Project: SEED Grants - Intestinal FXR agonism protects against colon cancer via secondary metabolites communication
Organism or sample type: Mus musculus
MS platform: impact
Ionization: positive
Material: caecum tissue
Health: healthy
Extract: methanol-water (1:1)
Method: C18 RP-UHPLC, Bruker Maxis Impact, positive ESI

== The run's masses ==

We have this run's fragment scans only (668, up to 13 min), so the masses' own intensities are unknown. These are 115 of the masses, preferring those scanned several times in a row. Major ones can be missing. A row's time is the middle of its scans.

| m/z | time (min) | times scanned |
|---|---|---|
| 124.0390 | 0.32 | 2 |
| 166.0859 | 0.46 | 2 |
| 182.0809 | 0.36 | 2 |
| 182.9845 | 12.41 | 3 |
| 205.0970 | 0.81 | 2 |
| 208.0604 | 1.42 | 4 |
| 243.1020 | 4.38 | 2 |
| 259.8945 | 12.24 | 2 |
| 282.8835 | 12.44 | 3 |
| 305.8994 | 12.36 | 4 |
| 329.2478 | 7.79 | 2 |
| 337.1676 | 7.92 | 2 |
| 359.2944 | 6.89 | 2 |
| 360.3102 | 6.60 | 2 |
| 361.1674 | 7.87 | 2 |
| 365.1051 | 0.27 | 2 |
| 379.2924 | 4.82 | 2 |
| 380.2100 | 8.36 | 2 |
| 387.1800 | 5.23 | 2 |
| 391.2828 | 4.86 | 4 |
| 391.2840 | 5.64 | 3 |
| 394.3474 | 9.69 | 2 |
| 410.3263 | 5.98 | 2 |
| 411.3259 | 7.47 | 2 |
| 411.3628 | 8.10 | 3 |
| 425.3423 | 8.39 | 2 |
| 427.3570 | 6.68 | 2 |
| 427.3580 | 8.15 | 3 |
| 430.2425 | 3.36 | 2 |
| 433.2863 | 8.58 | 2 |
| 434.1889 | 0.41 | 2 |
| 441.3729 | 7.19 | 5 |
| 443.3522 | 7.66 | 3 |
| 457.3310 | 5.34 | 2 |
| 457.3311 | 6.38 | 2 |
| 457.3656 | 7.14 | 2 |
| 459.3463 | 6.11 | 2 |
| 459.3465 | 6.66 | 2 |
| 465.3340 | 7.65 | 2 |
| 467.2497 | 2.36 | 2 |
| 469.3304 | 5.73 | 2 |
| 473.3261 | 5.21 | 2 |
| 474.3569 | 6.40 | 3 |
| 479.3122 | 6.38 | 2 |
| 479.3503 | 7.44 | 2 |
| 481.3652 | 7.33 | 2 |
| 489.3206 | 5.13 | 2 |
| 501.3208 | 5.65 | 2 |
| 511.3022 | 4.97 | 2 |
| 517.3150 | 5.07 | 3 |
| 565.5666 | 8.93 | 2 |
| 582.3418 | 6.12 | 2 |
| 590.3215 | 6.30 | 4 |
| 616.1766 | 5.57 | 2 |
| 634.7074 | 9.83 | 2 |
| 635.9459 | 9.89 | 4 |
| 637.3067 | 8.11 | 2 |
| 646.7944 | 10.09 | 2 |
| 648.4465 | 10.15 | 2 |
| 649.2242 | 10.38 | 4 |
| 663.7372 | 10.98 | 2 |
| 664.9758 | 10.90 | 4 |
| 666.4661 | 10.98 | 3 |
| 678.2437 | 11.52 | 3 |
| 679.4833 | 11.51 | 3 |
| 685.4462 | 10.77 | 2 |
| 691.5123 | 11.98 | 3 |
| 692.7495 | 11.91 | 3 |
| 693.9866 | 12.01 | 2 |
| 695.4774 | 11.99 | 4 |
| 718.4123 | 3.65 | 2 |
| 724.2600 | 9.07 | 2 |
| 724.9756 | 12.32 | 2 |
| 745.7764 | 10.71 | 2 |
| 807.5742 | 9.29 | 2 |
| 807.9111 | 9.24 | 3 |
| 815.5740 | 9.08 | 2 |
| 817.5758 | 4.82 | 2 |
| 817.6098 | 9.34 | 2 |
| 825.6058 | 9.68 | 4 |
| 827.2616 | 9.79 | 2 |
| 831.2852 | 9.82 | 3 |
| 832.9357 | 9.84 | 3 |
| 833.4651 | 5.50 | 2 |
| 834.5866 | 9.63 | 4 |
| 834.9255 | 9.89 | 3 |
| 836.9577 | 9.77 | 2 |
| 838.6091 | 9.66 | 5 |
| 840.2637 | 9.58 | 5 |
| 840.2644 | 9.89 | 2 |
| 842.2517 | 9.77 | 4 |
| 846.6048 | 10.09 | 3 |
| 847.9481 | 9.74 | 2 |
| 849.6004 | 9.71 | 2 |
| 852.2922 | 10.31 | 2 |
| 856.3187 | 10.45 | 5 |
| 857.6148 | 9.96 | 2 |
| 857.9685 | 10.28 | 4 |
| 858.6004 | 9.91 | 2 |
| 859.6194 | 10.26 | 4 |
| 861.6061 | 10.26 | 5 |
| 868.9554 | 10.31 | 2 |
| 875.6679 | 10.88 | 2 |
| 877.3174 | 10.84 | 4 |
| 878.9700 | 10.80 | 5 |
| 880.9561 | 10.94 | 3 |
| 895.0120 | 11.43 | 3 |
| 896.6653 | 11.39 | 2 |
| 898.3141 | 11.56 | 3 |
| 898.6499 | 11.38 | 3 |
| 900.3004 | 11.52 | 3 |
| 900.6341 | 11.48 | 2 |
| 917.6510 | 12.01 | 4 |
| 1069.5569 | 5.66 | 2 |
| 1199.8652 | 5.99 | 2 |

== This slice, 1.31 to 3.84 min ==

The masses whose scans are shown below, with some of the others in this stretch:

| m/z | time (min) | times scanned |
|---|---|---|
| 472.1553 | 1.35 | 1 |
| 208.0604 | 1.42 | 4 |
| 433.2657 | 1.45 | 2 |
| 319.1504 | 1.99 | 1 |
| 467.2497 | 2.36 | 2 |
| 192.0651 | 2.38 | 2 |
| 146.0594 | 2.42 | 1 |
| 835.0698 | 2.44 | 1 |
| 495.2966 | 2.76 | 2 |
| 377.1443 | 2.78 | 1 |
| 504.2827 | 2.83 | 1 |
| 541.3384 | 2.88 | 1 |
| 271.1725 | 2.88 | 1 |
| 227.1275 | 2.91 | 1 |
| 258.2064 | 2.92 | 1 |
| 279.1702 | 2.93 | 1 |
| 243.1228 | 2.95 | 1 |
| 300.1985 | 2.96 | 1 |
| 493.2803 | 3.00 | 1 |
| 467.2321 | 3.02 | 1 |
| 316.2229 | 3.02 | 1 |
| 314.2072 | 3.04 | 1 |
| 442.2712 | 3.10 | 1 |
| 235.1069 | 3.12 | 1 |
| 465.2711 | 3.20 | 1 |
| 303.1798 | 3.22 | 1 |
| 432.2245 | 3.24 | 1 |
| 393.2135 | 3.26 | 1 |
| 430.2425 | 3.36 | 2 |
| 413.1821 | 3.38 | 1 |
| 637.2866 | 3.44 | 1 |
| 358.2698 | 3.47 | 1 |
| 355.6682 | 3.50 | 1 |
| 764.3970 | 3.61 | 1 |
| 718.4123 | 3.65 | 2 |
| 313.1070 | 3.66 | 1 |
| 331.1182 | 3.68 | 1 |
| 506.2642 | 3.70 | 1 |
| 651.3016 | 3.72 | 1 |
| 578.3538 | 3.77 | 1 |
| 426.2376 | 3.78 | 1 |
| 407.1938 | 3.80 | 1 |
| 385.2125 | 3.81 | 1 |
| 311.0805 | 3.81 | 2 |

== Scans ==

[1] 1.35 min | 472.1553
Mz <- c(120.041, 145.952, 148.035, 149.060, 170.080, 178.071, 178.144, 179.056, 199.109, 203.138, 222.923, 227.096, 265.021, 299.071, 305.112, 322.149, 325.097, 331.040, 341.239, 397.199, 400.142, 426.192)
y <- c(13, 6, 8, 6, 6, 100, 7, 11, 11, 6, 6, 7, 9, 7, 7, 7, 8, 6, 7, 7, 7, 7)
Likely formula C20H21N7O7 ([M+H]+, ion C20H22N7O7+). A better scan would help confirm this.
Annotated peaks:
m/z 331.040 C12H7N6O6+
m/z 199.109 C12H13N3+•
m/z 179.056 C7H7N4O2+
m/z 170.080 C8H12NO3+
m/z 149.060 C9H9O2+
m/z 148.035 C3H6N3O4+
Structure candidates for C20H21N7O7 [M+H]+, most likely first:
10-Formyldihydrofolate, Nc1nc2c(c(=O)[nH]1)N=C(CN(C=O)c1ccc(C(=O)NC(CCC(=O)O)C(=O)O)cc1)CN2 0.30
Nc1nc2c(c(=O)[nH]1)N=C(CNc1ccc(C(=O)N(C=O)C(CCC(=O)O)C(=O)O)cc1)CN2 0.03
something else 0.67

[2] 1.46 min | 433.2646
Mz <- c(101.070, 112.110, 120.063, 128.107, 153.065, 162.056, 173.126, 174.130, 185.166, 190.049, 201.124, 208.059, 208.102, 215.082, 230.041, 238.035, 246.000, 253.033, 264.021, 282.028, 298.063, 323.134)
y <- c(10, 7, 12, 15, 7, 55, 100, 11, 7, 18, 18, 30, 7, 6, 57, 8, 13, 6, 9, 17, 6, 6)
Small ions: 128.107 C7H14NO+. Formula: undetermined. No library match.

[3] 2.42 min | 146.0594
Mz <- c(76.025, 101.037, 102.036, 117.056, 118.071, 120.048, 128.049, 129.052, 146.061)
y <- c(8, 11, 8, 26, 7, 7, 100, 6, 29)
Tentative composition C9H8NO+. May be an in-source fragment.
Annotated peaks:
m/z 146.061 C9H8NO+ precursor
m/z 128.049 C9H6N+ (H2O lost)
m/z 117.056 C8H7N+•

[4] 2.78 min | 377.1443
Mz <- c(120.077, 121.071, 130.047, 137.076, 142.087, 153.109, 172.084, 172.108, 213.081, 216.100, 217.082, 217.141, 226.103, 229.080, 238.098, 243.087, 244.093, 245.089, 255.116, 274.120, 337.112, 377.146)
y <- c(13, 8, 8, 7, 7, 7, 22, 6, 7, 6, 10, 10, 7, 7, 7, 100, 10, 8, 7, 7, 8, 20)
Tentatively Riboflavin, Cc1cc2nc3c(=O)[nH]c(=O)nc-3n(CC(O)C(O)C(O)CO)c2cc1C (C17H20N4O6, [M+H]+). Likely class: Pteridines and derivatives.
Annotated peaks:
m/z 377.146 C17H21N4O6+ precursor
m/z 337.112 C14H17N4O6+ (C3H4 lost)
m/z 243.087 C12H11N4O2+
m/z 229.080 C9H13N2O5+
m/z 217.082 C8H13N2O5+
m/z 172.108 C7H14N3O2+
Structure candidates for C17H20N4O6 [M+H]+, most likely first:
Riboflavin, Cc1cc2nc3c(=O)[nH]c(=O)nc-3n(CC(O)C(O)C(O)CO)c2cc1C 0.58
Cc1ccc2c(nc3c(=O)[nH]c(=O)nc-3n2CC(O)C(O)C(O)CO)c1C 0.05
something else 0.37

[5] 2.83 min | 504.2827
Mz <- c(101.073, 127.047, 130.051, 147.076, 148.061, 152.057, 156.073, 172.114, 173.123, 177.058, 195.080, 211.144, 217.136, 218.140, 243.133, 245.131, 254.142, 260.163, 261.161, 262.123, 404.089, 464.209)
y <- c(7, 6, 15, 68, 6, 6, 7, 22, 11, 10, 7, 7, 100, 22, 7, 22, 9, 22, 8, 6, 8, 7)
Small ions: 148.061 C6H6N5+, 147.076 C5H11N2O3+. Formula: undetermined. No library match.

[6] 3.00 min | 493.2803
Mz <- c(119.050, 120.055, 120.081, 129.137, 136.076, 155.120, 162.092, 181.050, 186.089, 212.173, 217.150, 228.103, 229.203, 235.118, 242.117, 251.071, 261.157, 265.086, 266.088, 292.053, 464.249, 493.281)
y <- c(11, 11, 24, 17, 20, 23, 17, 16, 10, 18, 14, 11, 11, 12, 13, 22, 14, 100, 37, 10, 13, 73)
Tentatively O=C1C2c3cc(ccc3OC2c2ccc(O)cc2)C2CC(O)=NCCCN1CCCCNCCCN2 or a related isomer (C28H36N4O4, [M+H]+). A better scan would help confirm this.
Annotated peaks:
m/z 493.281 C28H37N4O4+ precursor
m/z 265.086 C17H13O3+
m/z 242.117 C15H16NO2+
m/z 235.118 C11H15N4O2+
m/z 136.076 C8H10NO+
m/z 120.081 C8H10N+
m/z 120.055 C6H6N3+
Structure candidates for C28H36N4O4 [M+H]+, most likely first:
O=C1C2c3cc(ccc3OC2c2ccc(O)cc2)C2CC(O)=NCCCN1CCCCNCCCN2 0.31
O=C1CC2NCCCNCCCCN(CCCN1)C(=O)C=Cc1ccc(O)c(c1)Oc1ccc2cc1 0.11
O=C1CC2NCCCNCCCCN(CCCN1)C(=O)C1c3c(cccc32)OC1c1ccc(O)cc1 0.10
O=C1CC2NCCCCNCCCN(CCCN1)C(=O)C1c3cc2ccc3OC1c1ccc(O)cc1 0.05
something else 0.43

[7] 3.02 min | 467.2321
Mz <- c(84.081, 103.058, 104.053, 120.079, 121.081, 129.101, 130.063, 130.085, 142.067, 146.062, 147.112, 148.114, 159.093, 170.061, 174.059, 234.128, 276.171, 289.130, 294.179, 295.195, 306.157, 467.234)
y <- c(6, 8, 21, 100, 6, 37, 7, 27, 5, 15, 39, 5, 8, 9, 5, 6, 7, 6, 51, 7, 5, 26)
Likely formula C22H34N4O5S ([M+H]+, ion C22H35N4O5S+).
Annotated peaks:
m/z 467.234 C22H35N4O5S+ precursor
m/z 295.195 C15H27N4S+
m/z 294.179 C15H24N3O3+
m/z 276.171 C15H22N3O2+
m/z 147.112 C6H15N2O2+
m/z 146.062 C6H12NOS+
m/z 142.067 C7H12NS+
m/z 129.101 C6H13N2O+
m/z 120.079 C8H10N+
m/z 104.053 C4H10NS+
m/z 103.058 C5H11S+
m/z 84.081 C5H10N+
Structure candidates for C22H34N4O5S [M+H]+, most likely first:
CSCCC(NC(C)=O)C(=O)NC(Cc1ccccc1)C(=O)NC(CCCCN)C(=O)O (in silico) 0.21
something else 0.79

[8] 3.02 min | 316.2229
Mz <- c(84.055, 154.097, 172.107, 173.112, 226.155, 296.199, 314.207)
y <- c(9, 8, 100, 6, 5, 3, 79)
Likely formula C15H29N3O4 ([M+H]+, ion C15H30N3O4+). A better scan would help confirm this.
Annotated peaks:
m/z 172.107 C7H14N3O2+
m/z 154.097 C7H12N3O+
m/z 84.055 C3H6N3+

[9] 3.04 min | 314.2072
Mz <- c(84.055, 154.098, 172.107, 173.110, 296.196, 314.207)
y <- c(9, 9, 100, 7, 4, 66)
Tentatively CC(C)=CCCC(C(=O)O)C1CN(CC(O)CCO)C(=N)N1 (C15H27N3O4, [M+H]+).
Annotated peaks:
m/z 314.207 C15H28N3O4+ precursor
m/z 296.196 C15H26N3O3+ (H2O lost)
m/z 172.107 C7H14N3O2+
m/z 84.055 C3H6N3+
Structure candidates for C15H27N3O4 [M+H]+, most likely first:
CC(C)=CCCC(C(=O)O)C1CN(CC(O)CCO)C(=N)N1 0.55
something else 0.45

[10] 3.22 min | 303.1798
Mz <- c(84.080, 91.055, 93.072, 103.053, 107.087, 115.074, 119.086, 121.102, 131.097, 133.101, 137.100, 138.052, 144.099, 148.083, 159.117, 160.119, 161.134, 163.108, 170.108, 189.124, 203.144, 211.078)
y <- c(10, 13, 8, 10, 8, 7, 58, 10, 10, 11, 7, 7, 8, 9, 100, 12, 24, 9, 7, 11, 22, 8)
Ion formula C15H27O6+; adduct and structure open.
Annotated peaks:
m/z 159.117 C12H15+
m/z 133.101 C10H13+
m/z 121.102 C9H13+
m/z 119.086 C9H11+
m/z 115.074 C6H11O2+
m/z 103.053 C8H7+

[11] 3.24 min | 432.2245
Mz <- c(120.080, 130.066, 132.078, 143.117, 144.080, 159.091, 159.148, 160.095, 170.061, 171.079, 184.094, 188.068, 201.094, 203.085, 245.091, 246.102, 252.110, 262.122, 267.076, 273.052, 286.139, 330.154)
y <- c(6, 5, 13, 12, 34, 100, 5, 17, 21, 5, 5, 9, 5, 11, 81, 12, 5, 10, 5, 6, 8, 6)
Likely formula C21H29N5O5 ([M+H]+, ion C21H30N5O5+). Likely class: Polypeptides.
Annotated peaks:
m/z 330.154 C16H20N5O3+
m/z 286.139 C12H20N3O5+
m/z 262.122 C18H16NO+
m/z 245.091 C13H13N2O3+
m/z 203.085 C16H11+
m/z 171.079 C12H11O+
m/z 159.148 C8H19N2O+
m/z 159.091 C10H11N2+
m/z 144.080 C10H10N+
m/z 143.117 C7H15N2O+
m/z 120.080 C8H10N+

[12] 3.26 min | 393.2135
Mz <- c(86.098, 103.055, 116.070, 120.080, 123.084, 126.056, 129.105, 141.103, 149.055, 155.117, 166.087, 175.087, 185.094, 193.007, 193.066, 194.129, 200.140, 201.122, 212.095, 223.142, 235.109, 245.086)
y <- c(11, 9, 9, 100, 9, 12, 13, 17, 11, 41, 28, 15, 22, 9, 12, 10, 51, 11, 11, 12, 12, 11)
Tentative composition C19H29N4O5+.
Annotated peaks:
m/z 245.086 C8H13N4O5+
m/z 201.122 C9H17N2O3+
m/z 194.129 C10H16N3O+
m/z 185.094 C11H11N3+•
m/z 175.087 C10H11N2O+
m/z 155.117 C8H15N2O+
m/z 149.055 C4H9N2O4+
m/z 120.080 C8H10N+
m/z 116.070 C5H10NO2+
Structure candidates for C19H28N4O5 [M+H]+, most likely first:
Leu-Asn-Phe, CC(C)CC(N)C(=O)NC(CC(N)=O)C(=O)NC(Cc1ccccc1)C(=O)O 0.16
Leu-Phe-Asn, CC(C)CC(N)C(=O)NC(Cc1ccccc1)C(=O)NC(CC(N)=O)C(=O)O 0.06
Asn-Leu-Phe, CC(C)CC(NC(=O)C(N)CC(N)=O)C(=O)NC(Cc1ccccc1)C(=O)O 0.05
Phe-Asn-Leu, CC(C)CC(NC(=O)C(CC(N)=O)NC(=O)C(N)Cc1ccccc1)C(=O)O 0.05
something else 0.68

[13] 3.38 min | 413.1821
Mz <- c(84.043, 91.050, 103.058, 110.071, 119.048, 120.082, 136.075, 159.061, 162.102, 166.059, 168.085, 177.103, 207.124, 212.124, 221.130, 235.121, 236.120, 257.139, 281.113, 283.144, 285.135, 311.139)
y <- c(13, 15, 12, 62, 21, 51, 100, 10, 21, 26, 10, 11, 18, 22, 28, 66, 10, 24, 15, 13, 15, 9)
Small ions: 162.102 C9H12N3+. Formula: undetermined. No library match.

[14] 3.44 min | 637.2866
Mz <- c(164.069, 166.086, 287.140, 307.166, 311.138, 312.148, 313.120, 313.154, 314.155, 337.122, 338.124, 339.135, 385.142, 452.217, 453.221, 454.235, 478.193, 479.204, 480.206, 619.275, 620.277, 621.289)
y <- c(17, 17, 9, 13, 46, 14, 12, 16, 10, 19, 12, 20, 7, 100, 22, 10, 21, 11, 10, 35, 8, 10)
Likely formula C33H40N4O9 ([M+H]+, ion C33H41N4O9+).
Annotated peaks:
m/z 619.275 C33H39N4O8+ (H2O lost)
m/z 478.193 C23H30N2O9+•
m/z 454.235 C30H32NO3+
m/z 452.217 C25H30N3O5+
m/z 385.142 C25H21O4+
m/z 339.135 C22H17N3O+•
m/z 338.124 C19H18N2O4+•
m/z 314.155 C10H24N3O8+
m/z 313.154 C18H21N2O3+
m/z 313.120 C20H15N3O+•
m/z 312.148 C21H18N3+
m/z 311.138 C18H19N2O3+
m/z 307.166 C19H21N3O+•
m/z 166.086 C9H12NO2+
m/z 164.069 C9H10NO2+
Structure candidates for C33H40N4O9 [M+H]+, most likely first:
CC1=C(CCC(=O)O)C(=Cc2[nH]c(CC3NC(=O)C(C(O)CO)=C3C)c(C)c2CCC(=O)O)N=C1C=C1NC(=O)C(C)=C1CCO (in silico) 0.06
Cc1c(C=O)[nH]c(Cc2[nH]c3c(c2C)C(=O)C(C(=O)O)C3c2[nH]c(CC3NC(=O)C(CO)C3C)c(C)c2CCC(=O)O)c1CCO (in silico) 0.04
something else 0.90

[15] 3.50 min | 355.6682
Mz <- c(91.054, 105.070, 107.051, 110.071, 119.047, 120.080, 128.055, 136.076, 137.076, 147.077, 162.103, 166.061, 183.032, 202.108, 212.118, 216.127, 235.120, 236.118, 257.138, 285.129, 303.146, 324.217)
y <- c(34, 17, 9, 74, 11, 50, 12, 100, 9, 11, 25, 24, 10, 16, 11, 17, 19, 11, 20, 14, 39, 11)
Small ions: 136.076 C8H10NO+, 120.080 C8H10N+, 110.071 C5H8N3+, 91.054 C7H7+. Formula: undetermined. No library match.

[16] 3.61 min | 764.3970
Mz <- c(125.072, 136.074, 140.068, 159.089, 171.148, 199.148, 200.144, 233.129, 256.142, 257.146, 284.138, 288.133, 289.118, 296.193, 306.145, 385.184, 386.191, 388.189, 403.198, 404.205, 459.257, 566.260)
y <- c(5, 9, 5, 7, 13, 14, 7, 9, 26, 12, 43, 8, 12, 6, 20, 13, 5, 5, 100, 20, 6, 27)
Likely formula C39H53N7O9 ([M+H]+, ion C39H54N7O9+).
Annotated peaks:
m/z 566.260 C29H36N5O7+
m/z 388.189 C25H26NO3+
m/z 385.184 C19H29O8+
m/z 288.133 C15H18N3O3+
m/z 284.138 C16H18N3O2+
m/z 199.148 C15H19+
m/z 171.148 C9H19N2O+
Structure candidates for C39H53N7O9 [M+H]+, most likely first:
CC(C)C(N)C(=O)NC(C(=O)NC(Cc1ccc(O)cc1)C(=O)N1CCCC1C(=O)NC(Cc1c[nH]c2ccccc12)C(=O)NC(C(=O)O)C(C)O)C(C)C 0.38
something else 0.62

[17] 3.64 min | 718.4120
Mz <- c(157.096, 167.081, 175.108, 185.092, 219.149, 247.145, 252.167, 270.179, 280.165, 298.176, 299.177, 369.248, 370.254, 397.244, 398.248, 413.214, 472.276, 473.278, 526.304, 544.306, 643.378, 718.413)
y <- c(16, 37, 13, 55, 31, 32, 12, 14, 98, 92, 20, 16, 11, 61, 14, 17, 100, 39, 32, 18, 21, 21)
Likely formula C35H55N7O9 ([M+H]+, ion C35H56N7O9+). Likely class: Polypeptides.
Annotated peaks:
m/z 718.413 C35H56N7O9+ precursor
m/z 643.378 C33H51N6O7+ (C2H5NO2 lost)
m/z 526.304 C33H40N3O3+
m/z 472.276 C21H38N5O7+
m/z 280.165 C14H22N3O3+
m/z 270.179 C11H22N6O2+•
m/z 219.149 C13H19N2O+
m/z 185.092 C8H13N2O3+
m/z 175.108 C7H15N2O3+
m/z 167.081 C8H11N2O2+
m/z 157.096 C7H13N2O2+
Structure candidates for C35H55N7O9 [M+H]+, most likely first:
CC(C)CC(NC(=O)C(CO)NC(=O)C1CCCN1C(=O)C(Cc1ccccc1)NC(=O)C(N)C(C)C)C(=O)NC(C(=O)NCC(=O)O)C(C)C (in silico) 0.14
something else 0.86

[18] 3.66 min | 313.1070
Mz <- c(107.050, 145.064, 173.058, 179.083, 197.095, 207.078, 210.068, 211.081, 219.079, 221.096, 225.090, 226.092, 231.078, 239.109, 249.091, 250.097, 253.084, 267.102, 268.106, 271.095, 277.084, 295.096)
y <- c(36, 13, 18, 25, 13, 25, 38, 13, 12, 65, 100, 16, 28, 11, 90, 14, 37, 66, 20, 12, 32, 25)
Likely formula C18H16O5 ([M+H]+, ion C18H17O5+).
Annotated peaks:
m/z 295.096 C18H15O4+ (H2O lost)
m/z 277.084 C18H13O3+ (2 H2O lost)
m/z 271.095 C16H15O4+ (C2H2O lost)
m/z 267.102 C17H15O3+ (CH2O2 lost)
m/z 253.084 C16H13O3+ (C2H4O2 lost)
m/z 249.091 C17H13O2+ (CH2O2 + H2O lost)
m/z 225.090 C15H13O2+ (C3H4O3 lost)
m/z 221.096 C16H13O+ (C2H4O4 lost)
m/z 219.079 C16H11O+ (C2H6O4 lost)
m/z 210.068 C14H10O2+•
m/z 197.095 C14H13O+
m/z 173.058 C11H9O2+
m/z 145.064 C10H9O+

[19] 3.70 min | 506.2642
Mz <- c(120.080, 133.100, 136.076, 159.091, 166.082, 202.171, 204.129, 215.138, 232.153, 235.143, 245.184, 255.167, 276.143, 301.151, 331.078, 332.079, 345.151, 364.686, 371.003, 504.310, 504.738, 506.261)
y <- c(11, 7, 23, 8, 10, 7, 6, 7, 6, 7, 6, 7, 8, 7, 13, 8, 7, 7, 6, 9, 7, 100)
Small ions: 159.091 C10H11N2+, 120.080 C8H10N+. Formula: undetermined. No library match.

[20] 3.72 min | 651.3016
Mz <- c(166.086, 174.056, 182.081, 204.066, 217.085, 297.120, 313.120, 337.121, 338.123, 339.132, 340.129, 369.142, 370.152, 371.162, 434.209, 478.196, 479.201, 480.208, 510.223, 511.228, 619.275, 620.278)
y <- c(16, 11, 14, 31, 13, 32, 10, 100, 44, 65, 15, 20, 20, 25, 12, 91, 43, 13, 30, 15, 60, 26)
Likely formula C34H42N4O9 ([M+H]+, ion C34H43N4O9+). Likely class: Tetrapyrroles and derivatives.
Annotated peaks:
m/z 619.275 C33H39N4O8+ (CH4O lost)
m/z 510.223 C27H32N3O7+
m/z 478.196 C26H28N3O6+
m/z 434.209 C27H30O5+•
m/z 371.162 C25H23O3+
m/z 370.152 C20H22N2O5+•
m/z 369.142 C20H21N2O5+
m/z 340.129 C18H18N3O4+
m/z 339.132 C19H19N2O4+
m/z 337.121 C24H17O2+
m/z 217.085 C13H13O3+
m/z 182.081 C9H12NO3+
m/z 166.086 C9H12NO2+
Structure candidates for C34H42N4O9 [M+H]+, most likely first:
COC(=O)C1C(=O)c2c([nH]c(CC3NC(=O)C(C)=C3CCO)c2C)C1c1[nH]c(CC2NC(=O)C(CCO)=C2C)c(C)c1CCC(=O)O (in silico) 0.17
something else 0.83

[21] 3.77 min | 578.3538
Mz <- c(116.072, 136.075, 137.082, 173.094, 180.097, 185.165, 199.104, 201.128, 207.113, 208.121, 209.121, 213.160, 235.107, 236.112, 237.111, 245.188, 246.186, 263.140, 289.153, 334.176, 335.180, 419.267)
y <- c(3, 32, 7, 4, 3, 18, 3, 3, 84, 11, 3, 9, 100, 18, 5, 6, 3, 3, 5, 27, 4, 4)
Likely formula C29H47N5O7 ([M+H]+, ion C29H48N5O7+).
Annotated peaks:
m/z 289.153 C16H21N2O3+
m/z 235.107 C12H15N2O3+
m/z 213.160 C11H21N2O2+
m/z 207.113 C11H15N2O2+
m/z 185.165 C10H21N2O+
m/z 137.082 C6H9N4+
m/z 136.075 C8H10NO+

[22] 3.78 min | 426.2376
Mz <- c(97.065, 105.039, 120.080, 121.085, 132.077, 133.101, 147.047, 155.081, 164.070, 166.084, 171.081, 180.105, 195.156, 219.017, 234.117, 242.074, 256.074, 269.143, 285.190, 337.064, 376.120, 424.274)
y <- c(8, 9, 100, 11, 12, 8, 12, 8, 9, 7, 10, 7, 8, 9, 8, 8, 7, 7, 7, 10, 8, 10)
Tentative composition C24H32N3O4+.
Annotated peaks:
m/z 171.081 C12H11O+
m/z 164.070 C9H10NO2+
m/z 155.081 C7H11N2O2+
m/z 133.101 C10H13+
m/z 120.080 C8H10N+
m/z 97.065 C6H9O+
Structure candidates for C24H31N3O4 [M+H]+, most likely first:
Phe-Leu-Phe, CC(C)CC(NC(=O)C(N)Cc1ccccc1)C(=O)NC(Cc1ccccc1)C(=O)O 0.21
Phe-Phe-Leu, CC(C)CC(NC(=O)C(Cc1ccccc1)NC(=O)C(N)Cc1ccccc1)C(=O)O 0.05
Phe-Ile-Phe, CCC(C)C(NC(=O)C(N)Cc1ccccc1)C(=O)NC(Cc1ccccc1)C(=O)O 0.04
something else 0.70

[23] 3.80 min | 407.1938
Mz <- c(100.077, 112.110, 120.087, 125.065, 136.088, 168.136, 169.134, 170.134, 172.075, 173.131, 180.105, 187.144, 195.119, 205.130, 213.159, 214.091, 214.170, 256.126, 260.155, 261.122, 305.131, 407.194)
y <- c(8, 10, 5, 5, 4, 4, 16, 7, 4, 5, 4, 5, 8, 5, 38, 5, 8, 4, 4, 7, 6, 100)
Likely formula C22H28N2O4 ([M+Na]+, ion C22H28N2NaO4+). Another ion of the same compound would help confirm this.
Annotated peaks:
m/z 407.194 C22H28N2NaO4+ precursor
m/z 261.122 C14H17N2O3+
m/z 260.155 C20H20+•
m/z 213.159 C11H21N2O2+
m/z 205.130 C10H18N2NaO+
m/z 173.131 C13H17+
m/z 172.075 C11H10NO+
m/z 169.134 C9H17N2O+
m/z 136.088 C9H12O+•

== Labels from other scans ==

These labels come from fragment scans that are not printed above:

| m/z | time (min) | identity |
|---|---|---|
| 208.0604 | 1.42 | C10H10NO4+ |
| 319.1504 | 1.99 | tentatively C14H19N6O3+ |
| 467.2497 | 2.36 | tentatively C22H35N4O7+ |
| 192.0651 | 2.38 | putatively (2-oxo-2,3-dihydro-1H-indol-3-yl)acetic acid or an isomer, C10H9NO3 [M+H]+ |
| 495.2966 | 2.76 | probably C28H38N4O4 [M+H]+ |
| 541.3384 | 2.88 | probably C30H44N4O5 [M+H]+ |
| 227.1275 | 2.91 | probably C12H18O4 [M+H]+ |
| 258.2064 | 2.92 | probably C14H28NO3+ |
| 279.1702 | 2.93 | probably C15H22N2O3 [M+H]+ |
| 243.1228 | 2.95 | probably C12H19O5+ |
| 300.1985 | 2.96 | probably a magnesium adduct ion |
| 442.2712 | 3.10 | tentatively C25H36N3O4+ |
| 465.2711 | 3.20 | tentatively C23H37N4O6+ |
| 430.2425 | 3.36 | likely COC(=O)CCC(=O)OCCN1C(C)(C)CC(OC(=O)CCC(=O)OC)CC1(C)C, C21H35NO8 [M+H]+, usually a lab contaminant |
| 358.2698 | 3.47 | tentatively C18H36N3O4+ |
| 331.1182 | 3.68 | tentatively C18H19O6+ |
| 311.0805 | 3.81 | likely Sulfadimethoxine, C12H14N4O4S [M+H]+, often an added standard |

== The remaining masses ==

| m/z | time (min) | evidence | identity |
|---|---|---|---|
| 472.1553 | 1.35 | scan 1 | probably C20H21N7O7 [M+H]+ |
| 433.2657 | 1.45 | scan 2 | unassigned |
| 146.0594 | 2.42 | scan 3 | tentatively C9H8NO+ |
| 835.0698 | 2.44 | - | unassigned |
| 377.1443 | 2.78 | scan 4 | tentatively Riboflavin, C17H20N4O6 [M+H]+ |
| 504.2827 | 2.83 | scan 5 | unassigned |
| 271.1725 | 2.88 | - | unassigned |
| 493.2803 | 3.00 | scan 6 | tentatively O=C1C2c3cc(ccc3OC2c2ccc(O)cc2)C2CC(O)=NCCCN1CCCCNCCCN2 or an isomer, C28H36N4O4 [M+H]+ |
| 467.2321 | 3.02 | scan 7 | probably C22H34N4O5S [M+H]+ |
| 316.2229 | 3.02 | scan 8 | probably C15H29N3O4 [M+H]+ |
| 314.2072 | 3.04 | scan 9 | tentatively CC(C)=CCCC(C(=O)O)C1CN(CC(O)CCO)C(=N)N1, C15H27N3O4 [M+H]+ |
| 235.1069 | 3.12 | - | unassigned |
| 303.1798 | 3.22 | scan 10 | C15H27O6+ |
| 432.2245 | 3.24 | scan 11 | probably C21H29N5O5 [M+H]+ |
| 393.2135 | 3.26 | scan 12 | tentatively C19H29N4O5+ |
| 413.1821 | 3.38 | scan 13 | unassigned |
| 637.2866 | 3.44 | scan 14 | probably C33H40N4O9 [M+H]+ |
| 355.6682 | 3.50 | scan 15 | unassigned |
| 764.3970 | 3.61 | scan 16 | probably C39H53N7O9 [M+H]+ |
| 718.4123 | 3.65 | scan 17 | probably C35H55N7O9 [M+H]+ |
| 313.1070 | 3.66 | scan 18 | probably C18H16O5 [M+H]+ |
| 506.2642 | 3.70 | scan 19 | unassigned |
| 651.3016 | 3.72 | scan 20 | probably C34H42N4O9 [M+H]+ |
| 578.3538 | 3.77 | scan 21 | probably C29H47N5O7 [M+H]+ |
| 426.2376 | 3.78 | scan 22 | tentatively C24H32N3O4+ |
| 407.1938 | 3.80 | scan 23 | probably C22H28N2O4 [M+Na]+ |
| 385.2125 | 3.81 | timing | probably [M+H]+ of the molecule that gives 407.1938 (C22H28N2O4) |

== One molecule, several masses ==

- At 3.80 min, 2 masses probably come from one molecule, C22H28N2O4: 407.1938 [M+Na]+ and 385.2125 [M+H]+.